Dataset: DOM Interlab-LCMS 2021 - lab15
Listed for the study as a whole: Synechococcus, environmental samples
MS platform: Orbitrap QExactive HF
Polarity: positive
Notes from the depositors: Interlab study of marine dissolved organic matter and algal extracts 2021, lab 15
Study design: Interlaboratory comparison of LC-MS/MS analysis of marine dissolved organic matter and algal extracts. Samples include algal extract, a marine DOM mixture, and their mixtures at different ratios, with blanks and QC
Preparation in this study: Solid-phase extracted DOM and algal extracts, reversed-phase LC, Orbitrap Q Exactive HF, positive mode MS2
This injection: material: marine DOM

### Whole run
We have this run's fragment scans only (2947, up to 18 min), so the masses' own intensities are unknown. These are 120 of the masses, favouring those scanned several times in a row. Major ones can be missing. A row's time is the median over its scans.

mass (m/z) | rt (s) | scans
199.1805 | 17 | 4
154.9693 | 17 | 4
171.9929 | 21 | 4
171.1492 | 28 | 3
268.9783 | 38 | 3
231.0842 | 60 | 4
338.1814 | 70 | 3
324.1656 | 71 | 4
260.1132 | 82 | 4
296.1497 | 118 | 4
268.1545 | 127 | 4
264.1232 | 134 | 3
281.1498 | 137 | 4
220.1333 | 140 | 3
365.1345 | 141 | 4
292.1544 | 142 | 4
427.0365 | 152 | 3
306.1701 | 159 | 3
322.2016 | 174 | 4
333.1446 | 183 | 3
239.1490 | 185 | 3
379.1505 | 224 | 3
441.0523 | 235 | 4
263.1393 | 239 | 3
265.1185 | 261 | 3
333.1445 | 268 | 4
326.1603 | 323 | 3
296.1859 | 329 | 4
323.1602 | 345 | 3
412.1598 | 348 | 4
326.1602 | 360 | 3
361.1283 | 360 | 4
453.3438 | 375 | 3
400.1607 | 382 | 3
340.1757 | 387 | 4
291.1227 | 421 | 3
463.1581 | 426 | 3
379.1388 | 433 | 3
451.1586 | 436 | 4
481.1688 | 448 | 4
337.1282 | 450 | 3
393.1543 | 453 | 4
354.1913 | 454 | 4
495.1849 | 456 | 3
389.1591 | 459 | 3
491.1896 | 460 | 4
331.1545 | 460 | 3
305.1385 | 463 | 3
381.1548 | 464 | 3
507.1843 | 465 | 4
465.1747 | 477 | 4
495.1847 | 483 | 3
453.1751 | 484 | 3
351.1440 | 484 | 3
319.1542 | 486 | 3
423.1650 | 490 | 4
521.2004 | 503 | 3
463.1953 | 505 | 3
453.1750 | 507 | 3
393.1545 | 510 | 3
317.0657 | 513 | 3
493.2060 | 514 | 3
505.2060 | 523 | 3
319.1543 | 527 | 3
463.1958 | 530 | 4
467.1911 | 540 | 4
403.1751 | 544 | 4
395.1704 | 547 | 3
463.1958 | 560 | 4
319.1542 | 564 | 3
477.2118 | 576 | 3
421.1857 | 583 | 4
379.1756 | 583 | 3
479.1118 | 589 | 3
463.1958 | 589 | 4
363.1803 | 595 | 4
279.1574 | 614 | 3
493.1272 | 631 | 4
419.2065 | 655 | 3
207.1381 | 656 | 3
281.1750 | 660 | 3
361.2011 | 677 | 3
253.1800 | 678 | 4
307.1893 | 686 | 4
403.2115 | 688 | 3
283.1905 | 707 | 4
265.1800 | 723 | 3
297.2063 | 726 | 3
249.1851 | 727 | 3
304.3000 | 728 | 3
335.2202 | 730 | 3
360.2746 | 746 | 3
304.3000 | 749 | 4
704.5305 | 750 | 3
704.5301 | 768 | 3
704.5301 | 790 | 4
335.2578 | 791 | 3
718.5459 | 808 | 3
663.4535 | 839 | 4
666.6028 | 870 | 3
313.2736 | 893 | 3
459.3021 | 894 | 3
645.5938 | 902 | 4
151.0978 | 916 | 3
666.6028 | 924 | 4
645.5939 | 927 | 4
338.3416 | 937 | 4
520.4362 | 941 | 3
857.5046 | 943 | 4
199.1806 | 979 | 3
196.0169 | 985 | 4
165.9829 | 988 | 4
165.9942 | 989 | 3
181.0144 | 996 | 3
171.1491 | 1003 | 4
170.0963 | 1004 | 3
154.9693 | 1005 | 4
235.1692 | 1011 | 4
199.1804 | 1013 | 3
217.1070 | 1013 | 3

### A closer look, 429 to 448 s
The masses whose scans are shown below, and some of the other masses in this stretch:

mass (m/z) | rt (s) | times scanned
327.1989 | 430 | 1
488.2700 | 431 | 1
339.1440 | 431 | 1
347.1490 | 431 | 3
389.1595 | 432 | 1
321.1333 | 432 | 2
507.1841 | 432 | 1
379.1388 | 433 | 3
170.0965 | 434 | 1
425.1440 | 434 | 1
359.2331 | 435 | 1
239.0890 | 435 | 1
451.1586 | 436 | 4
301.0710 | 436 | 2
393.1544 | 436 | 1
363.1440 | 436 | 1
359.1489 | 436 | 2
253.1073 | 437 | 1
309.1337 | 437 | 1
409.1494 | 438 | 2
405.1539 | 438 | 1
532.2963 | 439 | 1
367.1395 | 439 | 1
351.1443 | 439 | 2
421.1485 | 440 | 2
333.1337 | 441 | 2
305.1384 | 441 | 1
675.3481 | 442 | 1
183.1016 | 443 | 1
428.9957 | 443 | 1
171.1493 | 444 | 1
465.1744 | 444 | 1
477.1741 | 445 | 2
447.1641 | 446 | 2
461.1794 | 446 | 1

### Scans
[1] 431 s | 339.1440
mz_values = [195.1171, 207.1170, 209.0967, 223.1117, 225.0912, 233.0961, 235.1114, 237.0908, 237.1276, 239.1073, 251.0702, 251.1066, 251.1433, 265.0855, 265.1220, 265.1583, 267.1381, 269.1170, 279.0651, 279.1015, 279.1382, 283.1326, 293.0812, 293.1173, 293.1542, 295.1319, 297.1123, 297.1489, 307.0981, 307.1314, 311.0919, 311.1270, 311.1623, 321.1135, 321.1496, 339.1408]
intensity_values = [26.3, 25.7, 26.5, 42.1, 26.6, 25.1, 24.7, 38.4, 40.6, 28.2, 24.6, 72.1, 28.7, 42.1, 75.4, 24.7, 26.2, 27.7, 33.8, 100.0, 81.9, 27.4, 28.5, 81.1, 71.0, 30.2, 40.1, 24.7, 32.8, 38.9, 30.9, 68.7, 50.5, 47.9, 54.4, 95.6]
Best ion formula, uncertain: C17H23O7+. Another ion of the same compound would help confirm this.

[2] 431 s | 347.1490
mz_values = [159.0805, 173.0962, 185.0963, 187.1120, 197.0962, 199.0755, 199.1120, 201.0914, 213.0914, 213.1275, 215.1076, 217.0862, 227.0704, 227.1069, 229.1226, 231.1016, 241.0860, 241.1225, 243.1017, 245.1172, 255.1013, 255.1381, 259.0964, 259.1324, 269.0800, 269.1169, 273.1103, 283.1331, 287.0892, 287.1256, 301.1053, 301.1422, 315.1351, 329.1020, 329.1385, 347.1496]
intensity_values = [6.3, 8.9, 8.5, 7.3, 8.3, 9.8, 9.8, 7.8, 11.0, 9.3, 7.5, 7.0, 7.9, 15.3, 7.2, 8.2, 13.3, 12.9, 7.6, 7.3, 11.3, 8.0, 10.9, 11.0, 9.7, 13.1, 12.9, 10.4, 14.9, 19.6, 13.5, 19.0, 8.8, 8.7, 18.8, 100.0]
C19H23O6+; most likely C19H22O6 as [M+H]+. No structure assigned. (p = 0.85).
Annotated peaks:
159.0805 C11H11O+
173.0962 C12H13O+
185.0963 C13H13O+
187.1120 C13H15O+
197.0962 C14H13O+
199.0755 C13H11O2+
199.1120 C14H15O+
201.0914 C13H13O2+
213.0914 C14H13O2+
213.1275 C15H17O+
215.1076 C14H15O2+
217.0862 C13H13O3+
227.0704 C14H11O3+
227.1069 C15H15O2+
229.1226 C15H17O2+
231.1016 C14H15O3+
241.0860 C15H13O3+
241.1225 C16H17O2+
243.1017 C15H15O3+
245.1172 C15H17O3+
255.1381 C17H19O2+
259.0964 C15H15O4+
283.1331 C18H19O3+
329.1385 C19H21O5+
347.1496 C19H23O6+ precursor

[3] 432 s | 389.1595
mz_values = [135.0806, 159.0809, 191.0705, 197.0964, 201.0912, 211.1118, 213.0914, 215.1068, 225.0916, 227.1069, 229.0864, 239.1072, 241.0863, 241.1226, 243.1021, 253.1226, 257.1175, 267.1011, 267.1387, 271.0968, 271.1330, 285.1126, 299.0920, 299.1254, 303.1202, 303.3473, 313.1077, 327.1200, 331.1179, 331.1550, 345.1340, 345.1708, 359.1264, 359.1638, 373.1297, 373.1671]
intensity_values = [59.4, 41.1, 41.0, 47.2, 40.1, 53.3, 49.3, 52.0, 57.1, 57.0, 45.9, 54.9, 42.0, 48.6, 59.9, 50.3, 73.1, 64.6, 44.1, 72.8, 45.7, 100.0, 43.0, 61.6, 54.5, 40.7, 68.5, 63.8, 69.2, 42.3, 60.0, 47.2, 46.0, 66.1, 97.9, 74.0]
Likely metal adduct ion. (p = 0.68)

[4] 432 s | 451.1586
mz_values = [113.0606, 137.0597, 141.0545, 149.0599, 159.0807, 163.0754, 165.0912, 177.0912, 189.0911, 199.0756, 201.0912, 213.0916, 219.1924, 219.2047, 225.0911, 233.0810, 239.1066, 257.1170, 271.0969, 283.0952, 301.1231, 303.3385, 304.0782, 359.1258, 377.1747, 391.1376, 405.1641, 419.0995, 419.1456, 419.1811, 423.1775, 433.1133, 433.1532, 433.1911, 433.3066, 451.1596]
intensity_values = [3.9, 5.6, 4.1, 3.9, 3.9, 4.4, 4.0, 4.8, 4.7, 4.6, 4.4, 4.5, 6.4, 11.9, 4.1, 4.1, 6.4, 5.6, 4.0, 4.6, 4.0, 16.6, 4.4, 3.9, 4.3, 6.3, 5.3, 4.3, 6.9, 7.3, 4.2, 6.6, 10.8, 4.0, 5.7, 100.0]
Best ion formula, uncertain: C20H28NaO10+. This scan alone may not settle the call.

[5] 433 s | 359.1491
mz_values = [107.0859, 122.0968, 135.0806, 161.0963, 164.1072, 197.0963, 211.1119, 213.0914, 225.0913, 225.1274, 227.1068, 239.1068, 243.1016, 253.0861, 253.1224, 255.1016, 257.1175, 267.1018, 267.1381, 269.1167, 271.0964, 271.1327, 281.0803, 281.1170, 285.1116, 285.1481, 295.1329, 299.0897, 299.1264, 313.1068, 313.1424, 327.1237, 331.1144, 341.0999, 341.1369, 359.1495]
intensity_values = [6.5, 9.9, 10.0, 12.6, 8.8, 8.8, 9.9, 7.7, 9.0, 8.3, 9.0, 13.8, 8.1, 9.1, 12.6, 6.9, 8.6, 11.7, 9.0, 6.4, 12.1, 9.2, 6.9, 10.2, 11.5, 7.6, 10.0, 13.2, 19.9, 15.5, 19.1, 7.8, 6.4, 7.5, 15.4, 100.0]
Composition C20H23O6+; not identified further. (p = 1.00).
Annotated peaks:
107.0859 C8H11+
135.0806 C9H11O+
161.0963 C11H13O+
197.0963 C14H13O+
211.1119 C15H15O+
213.0914 C14H13O2+
225.0913 C15H13O2+
225.1274 C16H17O+
227.1068 C15H15O2+
239.1068 C16H15O2+
243.1016 C15H15O3+
253.0861 C16H13O3+
253.1224 C17H17O2+
255.1016 C16H15O3+
257.1175 C16H17O3+
267.1018 C17H15O3+
267.1381 C18H19O2+
271.0964 C16H15O4+
295.1329 C19H19O3+
327.1237 C19H19O5+
359.1495 C20H23O6+ precursor

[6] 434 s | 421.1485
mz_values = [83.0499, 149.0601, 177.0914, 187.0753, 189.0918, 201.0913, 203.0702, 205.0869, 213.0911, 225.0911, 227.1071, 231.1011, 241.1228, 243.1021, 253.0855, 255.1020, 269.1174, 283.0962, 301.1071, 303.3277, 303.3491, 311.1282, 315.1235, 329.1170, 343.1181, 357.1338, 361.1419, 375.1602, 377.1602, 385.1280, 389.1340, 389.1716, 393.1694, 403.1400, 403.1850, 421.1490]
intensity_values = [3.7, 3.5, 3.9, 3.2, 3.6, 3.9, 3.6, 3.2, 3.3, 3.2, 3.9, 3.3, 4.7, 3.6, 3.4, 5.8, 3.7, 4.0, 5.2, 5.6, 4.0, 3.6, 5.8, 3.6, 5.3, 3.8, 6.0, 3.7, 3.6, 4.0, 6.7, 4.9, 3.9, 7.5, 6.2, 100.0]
Best ion formula, uncertain: C21H25O9+. This scan alone may not settle the call. (p = 0.68).
Annotated peaks:
83.0499 C5H7O+
149.0601 C9H9O2+
177.0914 C11H13O2+
187.0753 C12H11O2+
189.0918 C12H13O2+
201.0913 C13H13O2+
203.0702 C12H11O3+
205.0869 C12H13O3+
213.0911 C14H13O2+
225.0911 C15H13O2+
227.1071 C15H15O2+
241.1228 C16H17O2+
243.1021 C15H15O3+
255.1020 C16H15O3+
269.1174 C17H17O3+
301.1071 C17H17O5+
311.1282 C19H19O4+
315.1235 C18H19O5+
343.1181 C19H19O6+
357.1338 C20H21O6+
377.1602 C20H25O7+
403.1400 C21H23O8+
421.1490 C21H25O9+ precursor

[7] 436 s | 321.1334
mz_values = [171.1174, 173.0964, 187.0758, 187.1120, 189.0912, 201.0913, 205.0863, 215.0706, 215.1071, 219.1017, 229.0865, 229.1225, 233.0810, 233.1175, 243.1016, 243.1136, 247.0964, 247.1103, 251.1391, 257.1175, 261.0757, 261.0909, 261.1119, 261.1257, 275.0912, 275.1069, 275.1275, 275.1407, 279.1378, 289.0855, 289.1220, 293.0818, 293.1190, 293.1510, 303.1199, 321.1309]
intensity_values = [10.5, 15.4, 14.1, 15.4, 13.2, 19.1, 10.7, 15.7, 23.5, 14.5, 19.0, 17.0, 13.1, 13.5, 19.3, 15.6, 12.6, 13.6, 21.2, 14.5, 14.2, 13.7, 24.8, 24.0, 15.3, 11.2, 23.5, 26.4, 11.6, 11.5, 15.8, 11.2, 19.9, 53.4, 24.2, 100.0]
Composition C17H21O6+; not identified further.

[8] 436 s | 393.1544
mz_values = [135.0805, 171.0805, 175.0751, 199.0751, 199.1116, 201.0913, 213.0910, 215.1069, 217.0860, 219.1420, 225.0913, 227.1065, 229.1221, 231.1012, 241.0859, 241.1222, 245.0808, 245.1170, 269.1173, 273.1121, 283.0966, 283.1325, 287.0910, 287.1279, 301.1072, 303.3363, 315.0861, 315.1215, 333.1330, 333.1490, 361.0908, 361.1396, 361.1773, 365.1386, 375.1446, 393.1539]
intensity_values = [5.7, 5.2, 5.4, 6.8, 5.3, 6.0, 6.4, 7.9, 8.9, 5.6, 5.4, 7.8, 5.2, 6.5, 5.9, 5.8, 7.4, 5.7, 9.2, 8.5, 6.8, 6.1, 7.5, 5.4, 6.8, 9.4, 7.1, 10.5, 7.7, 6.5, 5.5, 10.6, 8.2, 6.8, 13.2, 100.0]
C20H25O8+; most likely C20H24O8 as [M+H]+. No structure assigned. (p = 0.91).
Annotated peaks:
135.0805 C9H11O+
171.0805 C12H11O+
175.0751 C11H11O2+
199.0751 C13H11O2+
199.1116 C14H15O+
201.0913 C13H13O2+
213.0910 C14H13O2+
215.1069 C14H15O2+
217.0860 C13H13O3+
225.0913 C15H13O2+
227.1065 C15H15O2+
241.0859 C15H13O3+
241.1222 C16H17O2+
245.0808 C14H13O4+
269.1173 C17H17O3+
273.1121 C16H17O4+
283.0966 C17H15O4+
287.1279 C17H19O4+
301.1072 C17H17O5+
375.1446 C20H23O7+
393.1539 C20H25O8+ precursor

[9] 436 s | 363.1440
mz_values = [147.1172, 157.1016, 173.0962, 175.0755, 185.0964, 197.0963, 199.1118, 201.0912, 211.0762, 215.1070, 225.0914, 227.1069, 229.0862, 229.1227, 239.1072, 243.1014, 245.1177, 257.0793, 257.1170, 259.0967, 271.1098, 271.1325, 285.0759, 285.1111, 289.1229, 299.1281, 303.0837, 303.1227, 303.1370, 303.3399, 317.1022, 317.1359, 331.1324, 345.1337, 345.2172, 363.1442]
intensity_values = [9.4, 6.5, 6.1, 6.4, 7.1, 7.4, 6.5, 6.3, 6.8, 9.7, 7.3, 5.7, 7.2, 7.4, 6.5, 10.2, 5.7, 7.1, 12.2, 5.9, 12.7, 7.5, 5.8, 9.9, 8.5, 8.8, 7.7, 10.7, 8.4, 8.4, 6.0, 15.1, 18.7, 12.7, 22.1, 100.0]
Composition C19H23O7+; not identified further. (p = 0.96).
Annotated peaks:
147.1172 C11H15+
157.1016 C12H13+
173.0962 C12H13O+
175.0755 C11H11O2+
185.0964 C13H13O+
197.0963 C14H13O+
199.1118 C14H15O+
201.0912 C13H13O2+
211.0762 C14H11O2+
215.1070 C14H15O2+
225.0914 C15H13O2+
227.1069 C15H15O2+
229.0862 C14H13O3+
229.1227 C15H17O2+
239.1072 C16H15O2+
245.1177 C15H17O3+
259.0967 C15H15O4+
285.0759 C16H13O5+
299.1281 C18H19O4+
303.1227 C17H19O5+
317.1022 C17H17O6+
345.1337 C19H21O6+
363.1442 C19H23O7+ precursor

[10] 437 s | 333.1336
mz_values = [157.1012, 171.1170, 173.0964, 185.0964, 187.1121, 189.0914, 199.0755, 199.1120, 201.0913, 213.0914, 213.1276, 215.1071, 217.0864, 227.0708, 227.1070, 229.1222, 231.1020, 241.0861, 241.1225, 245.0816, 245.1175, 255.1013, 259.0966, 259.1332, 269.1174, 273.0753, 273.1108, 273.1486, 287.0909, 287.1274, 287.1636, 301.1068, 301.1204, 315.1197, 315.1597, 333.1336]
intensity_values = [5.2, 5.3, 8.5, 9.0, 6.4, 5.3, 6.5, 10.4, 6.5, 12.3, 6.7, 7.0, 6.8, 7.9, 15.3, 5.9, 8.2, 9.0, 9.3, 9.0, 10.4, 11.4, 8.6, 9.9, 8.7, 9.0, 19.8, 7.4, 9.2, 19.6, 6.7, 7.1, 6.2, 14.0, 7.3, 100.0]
Composition C18H21O6+; not identified further. (p = 0.99).
Annotated peaks:
157.1012 C12H13+
171.1170 C13H15+
173.0964 C12H13O+
185.0964 C13H13O+
187.1121 C13H15O+
189.0914 C12H13O2+
199.0755 C13H11O2+
199.1120 C14H15O+
201.0913 C13H13O2+
213.0914 C14H13O2+
213.1276 C15H17O+
215.1071 C14H15O2+
217.0864 C13H13O3+
227.0708 C14H11O3+
227.1070 C15H15O2+
229.1222 C15H17O2+
231.1020 C14H15O3+
241.0861 C15H13O3+
241.1225 C16H17O2+
245.0816 C14H13O4+
245.1175 C15H17O3+
259.0966 C15H15O4+
259.1332 C16H19O3+
269.1174 C17H17O3+
333.1336 C18H21O6+ precursor

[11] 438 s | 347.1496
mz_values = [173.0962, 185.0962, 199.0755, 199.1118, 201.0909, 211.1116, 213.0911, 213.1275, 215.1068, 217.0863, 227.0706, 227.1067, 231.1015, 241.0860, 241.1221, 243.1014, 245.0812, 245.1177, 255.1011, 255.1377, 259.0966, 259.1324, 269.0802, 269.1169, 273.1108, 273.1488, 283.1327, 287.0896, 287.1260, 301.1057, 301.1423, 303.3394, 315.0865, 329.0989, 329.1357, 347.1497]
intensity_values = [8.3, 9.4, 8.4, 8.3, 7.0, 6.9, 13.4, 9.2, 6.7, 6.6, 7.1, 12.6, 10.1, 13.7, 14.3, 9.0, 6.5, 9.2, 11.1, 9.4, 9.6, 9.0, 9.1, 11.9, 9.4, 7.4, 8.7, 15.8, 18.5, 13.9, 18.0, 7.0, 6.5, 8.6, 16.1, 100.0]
C19H23O6+; most likely C19H22O6 as [M+H]+. No structure assigned. (p = 0.85).
Annotated peaks:
173.0962 C12H13O+
185.0962 C13H13O+
199.0755 C13H11O2+
199.1118 C14H15O+
201.0909 C13H13O2+
211.1116 C15H15O+
213.0911 C14H13O2+
213.1275 C15H17O+
215.1068 C14H15O2+
217.0863 C13H13O3+
227.0706 C14H11O3+
227.1067 C15H15O2+
231.1015 C14H15O3+
241.0860 C15H13O3+
245.0812 C14H13O4+
245.1177 C15H17O3+
259.0966 C15H15O4+
273.1488 C17H21O3+
347.1497 C19H23O6+ precursor

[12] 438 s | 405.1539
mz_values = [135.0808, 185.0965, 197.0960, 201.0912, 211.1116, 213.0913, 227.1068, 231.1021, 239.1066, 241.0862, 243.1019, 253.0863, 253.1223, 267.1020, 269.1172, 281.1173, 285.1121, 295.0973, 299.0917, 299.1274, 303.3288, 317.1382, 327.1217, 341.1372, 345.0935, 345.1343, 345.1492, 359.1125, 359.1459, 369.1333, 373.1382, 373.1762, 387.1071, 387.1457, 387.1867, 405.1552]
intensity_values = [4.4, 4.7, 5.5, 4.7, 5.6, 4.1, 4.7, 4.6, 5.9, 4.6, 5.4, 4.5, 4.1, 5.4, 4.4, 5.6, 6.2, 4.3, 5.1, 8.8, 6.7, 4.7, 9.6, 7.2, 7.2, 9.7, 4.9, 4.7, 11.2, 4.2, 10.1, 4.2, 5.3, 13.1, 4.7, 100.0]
Best ion formula, uncertain: C21H25O8+. This scan alone may not settle the call. (p = 0.83).
Annotated peaks:
135.0808 C9H11O+
185.0965 C13H13O+
197.0960 C14H13O+
201.0912 C13H13O2+
211.1116 C15H15O+
213.0913 C14H13O2+
227.1068 C15H15O2+
231.1021 C14H15O3+
239.1066 C16H15O2+
241.0862 C15H13O3+
243.1019 C15H15O3+
253.0863 C16H13O3+
253.1223 C17H17O2+
267.1020 C17H15O3+
269.1172 C17H17O3+
281.1173 C18H17O3+
285.1121 C17H17O4+
295.0973 C18H15O4+
299.0917 C17H15O5+
345.1343 C19H21O6+
359.1125 C19H19O7+
369.1333 C21H21O6+
387.1457 C21H23O7+
405.1552 C21H25O8+ precursor

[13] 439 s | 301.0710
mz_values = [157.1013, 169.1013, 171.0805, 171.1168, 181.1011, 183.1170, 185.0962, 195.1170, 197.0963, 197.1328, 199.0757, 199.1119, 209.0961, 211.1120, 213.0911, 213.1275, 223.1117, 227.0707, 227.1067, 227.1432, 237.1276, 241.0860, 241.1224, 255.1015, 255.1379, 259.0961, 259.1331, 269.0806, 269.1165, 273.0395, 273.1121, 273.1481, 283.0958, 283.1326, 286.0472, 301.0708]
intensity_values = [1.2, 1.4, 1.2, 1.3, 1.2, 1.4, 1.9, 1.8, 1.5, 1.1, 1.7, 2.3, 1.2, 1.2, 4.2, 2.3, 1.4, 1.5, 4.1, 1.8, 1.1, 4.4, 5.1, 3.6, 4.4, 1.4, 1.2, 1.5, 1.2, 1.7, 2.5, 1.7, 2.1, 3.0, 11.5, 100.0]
Composition C16H13O6+; not identified further.

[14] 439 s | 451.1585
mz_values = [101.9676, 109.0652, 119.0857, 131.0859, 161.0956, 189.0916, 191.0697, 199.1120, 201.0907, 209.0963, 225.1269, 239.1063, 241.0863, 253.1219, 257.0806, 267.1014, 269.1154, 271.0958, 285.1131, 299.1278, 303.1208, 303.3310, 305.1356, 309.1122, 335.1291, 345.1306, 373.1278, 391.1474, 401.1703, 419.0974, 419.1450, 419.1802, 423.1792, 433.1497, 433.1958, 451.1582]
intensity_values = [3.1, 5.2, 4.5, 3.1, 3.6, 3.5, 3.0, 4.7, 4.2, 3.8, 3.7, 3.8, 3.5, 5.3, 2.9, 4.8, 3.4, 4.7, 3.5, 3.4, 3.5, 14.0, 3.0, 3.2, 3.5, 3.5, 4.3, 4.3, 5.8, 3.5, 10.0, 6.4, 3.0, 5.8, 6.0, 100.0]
Losses from the precursor: H2O to 433.1497, C6H12O6 to 271.0958. By mass alone: 131.0859 C10H11+, 119.0857 C9H11+, 109.0652 C7H9O+. No confident formula. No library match.

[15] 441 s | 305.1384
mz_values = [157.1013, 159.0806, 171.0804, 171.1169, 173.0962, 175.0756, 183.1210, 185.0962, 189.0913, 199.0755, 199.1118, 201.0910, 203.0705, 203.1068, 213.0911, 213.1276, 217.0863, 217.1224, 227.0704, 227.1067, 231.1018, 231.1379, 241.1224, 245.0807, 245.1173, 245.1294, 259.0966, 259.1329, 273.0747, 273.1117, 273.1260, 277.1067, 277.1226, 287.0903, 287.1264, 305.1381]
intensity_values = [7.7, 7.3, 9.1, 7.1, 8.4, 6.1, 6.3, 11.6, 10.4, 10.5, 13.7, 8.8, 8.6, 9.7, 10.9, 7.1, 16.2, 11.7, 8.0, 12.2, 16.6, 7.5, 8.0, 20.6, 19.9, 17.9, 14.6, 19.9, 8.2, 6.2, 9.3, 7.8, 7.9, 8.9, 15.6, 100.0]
Composition C17H21O5+; not identified further. (p = 1.00).
Annotated peaks:
157.1013 C12H13+
159.0806 C11H11O+
171.0804 C12H11O+
171.1169 C13H15+
173.0962 C12H13O+
175.0756 C11H11O2+
185.0962 C13H13O+
189.0913 C12H13O2+
199.0755 C13H11O2+
199.1118 C14H15O+
201.0910 C13H13O2+
203.0705 C12H11O3+
203.1068 C13H15O2+
213.0911 C14H13O2+
213.1276 C15H17O+
217.0863 C13H13O3+
217.1224 C14H17O2+
227.0704 C14H11O3+
227.1067 C15H15O2+
231.1018 C14H15O3+
231.1379 C15H19O2+
241.1224 C16H17O2+
245.1173 C15H17O3+
259.0966 C15H15O4+
259.1329 C16H19O3+
305.1381 C17H21O5+ precursor

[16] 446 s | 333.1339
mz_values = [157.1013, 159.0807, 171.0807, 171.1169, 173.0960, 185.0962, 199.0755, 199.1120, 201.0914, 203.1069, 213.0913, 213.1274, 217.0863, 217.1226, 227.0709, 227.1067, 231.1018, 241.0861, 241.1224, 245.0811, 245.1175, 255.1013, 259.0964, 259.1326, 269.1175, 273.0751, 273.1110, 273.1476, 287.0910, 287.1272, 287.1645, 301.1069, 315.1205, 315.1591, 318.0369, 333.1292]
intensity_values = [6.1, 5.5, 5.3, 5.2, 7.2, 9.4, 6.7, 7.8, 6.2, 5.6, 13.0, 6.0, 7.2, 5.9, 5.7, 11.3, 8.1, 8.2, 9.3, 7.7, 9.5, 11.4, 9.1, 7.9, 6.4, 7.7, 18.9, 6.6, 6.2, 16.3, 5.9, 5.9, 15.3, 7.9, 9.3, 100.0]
Losses from the precursor: CH2O2 + H2O to 269.1175, C5H8O4 to 201.0914, C6H10O5 to 171.0807, C6H8O6 to 157.1013. By mass alone: 171.1169 C13H15+, 157.1013 C12H13+. No confident formula. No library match.

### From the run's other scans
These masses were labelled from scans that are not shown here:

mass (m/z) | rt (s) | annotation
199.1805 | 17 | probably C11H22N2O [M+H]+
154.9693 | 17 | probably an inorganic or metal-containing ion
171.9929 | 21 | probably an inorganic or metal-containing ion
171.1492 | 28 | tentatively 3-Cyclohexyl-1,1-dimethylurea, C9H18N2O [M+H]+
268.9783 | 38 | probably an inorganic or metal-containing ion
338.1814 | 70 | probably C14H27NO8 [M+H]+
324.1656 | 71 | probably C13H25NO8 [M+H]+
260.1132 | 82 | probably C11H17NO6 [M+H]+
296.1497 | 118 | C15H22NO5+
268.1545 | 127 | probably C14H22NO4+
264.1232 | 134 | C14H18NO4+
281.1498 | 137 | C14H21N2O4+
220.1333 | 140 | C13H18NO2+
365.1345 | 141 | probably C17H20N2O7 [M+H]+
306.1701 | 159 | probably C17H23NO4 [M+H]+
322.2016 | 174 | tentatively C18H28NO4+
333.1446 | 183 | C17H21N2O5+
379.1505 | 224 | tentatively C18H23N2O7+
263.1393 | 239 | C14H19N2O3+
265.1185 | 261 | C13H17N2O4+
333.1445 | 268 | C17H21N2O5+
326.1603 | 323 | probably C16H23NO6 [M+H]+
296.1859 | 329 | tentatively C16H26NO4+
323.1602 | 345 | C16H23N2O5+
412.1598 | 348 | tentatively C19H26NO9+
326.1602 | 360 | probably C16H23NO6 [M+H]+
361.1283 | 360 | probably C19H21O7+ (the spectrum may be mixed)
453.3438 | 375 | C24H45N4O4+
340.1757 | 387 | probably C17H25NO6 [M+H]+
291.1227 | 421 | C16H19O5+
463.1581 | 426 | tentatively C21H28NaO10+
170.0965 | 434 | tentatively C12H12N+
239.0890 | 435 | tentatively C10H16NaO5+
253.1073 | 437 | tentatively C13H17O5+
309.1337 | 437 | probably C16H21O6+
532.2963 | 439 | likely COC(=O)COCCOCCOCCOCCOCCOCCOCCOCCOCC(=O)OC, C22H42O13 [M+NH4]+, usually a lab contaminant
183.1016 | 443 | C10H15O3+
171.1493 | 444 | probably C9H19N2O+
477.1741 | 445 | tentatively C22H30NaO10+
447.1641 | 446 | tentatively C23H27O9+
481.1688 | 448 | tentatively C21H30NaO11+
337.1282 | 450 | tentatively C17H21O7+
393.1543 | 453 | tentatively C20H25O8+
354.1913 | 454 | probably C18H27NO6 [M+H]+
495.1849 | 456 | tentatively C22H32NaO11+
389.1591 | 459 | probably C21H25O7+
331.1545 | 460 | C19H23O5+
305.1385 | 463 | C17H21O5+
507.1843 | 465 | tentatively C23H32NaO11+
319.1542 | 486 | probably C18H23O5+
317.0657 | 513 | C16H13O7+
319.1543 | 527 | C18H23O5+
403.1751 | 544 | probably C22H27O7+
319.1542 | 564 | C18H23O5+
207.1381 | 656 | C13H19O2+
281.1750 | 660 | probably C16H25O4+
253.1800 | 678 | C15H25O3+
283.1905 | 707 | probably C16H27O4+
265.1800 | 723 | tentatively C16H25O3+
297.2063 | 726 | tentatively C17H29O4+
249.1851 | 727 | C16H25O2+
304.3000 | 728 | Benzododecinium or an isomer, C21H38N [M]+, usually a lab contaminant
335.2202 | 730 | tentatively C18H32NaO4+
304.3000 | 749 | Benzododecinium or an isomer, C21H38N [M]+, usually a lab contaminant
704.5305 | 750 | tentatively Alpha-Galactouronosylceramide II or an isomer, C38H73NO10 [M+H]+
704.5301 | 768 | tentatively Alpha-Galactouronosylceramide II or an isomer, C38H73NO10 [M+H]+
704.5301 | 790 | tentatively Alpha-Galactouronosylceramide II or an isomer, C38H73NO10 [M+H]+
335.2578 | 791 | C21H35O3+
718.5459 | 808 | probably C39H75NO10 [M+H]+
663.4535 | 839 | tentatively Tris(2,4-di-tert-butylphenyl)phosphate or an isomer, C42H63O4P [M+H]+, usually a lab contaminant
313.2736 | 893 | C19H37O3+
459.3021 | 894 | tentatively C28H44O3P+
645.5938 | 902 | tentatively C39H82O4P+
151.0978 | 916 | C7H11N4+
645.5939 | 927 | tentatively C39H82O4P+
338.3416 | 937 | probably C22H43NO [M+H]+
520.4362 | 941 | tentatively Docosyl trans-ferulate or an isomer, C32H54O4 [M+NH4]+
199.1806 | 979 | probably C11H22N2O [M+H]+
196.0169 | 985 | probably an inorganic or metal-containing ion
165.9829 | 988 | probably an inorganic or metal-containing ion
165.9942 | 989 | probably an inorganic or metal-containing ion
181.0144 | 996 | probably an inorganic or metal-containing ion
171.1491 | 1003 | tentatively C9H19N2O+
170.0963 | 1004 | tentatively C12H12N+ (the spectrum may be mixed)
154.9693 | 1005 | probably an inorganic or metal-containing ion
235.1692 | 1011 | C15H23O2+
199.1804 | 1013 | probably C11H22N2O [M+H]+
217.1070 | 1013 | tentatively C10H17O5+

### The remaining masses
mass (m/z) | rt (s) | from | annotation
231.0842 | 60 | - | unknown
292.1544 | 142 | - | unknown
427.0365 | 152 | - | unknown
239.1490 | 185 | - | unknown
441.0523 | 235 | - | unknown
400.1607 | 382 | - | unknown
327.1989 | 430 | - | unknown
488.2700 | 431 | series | likely an ethoxylated polymer, in a series with steps of C2H4O
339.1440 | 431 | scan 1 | tentatively C17H23O7+
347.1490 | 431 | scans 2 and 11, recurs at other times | probably C19H22O6 [M+H]+ (perhaps background, or a peak's tail)
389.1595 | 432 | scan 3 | probably a metal adduct ion
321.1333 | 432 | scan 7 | probably C17H21O6+
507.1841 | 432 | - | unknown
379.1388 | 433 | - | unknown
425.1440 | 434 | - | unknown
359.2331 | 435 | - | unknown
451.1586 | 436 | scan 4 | tentatively C20H28NaO10+
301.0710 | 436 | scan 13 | probably C16H13O6+
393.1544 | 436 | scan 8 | probably C20H24O8 [M+H]+
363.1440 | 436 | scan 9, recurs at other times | C19H23O7+ (perhaps background, or a peak's tail)
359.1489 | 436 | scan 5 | C20H23O6+
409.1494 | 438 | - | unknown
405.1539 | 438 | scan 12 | tentatively C21H25O8+
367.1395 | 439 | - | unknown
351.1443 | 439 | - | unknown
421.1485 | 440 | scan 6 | tentatively C21H25O9+
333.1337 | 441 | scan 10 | C18H21O6+
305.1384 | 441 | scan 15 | C17H21O5+
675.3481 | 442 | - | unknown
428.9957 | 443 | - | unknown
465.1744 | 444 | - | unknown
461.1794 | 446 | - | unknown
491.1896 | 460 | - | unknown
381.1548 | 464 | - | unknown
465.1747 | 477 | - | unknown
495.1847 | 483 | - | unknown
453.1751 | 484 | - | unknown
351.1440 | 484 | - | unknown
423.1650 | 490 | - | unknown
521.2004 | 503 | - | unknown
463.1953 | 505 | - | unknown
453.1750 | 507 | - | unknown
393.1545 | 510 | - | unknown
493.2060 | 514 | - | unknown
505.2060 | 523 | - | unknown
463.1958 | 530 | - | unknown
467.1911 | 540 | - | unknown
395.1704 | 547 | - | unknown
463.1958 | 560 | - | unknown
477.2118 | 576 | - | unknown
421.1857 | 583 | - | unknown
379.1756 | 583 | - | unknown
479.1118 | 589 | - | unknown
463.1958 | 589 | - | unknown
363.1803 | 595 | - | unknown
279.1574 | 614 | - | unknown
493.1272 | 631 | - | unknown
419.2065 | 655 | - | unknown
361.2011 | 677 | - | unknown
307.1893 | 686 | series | likely an ethoxylated polymer, in a series with steps of C2H4O
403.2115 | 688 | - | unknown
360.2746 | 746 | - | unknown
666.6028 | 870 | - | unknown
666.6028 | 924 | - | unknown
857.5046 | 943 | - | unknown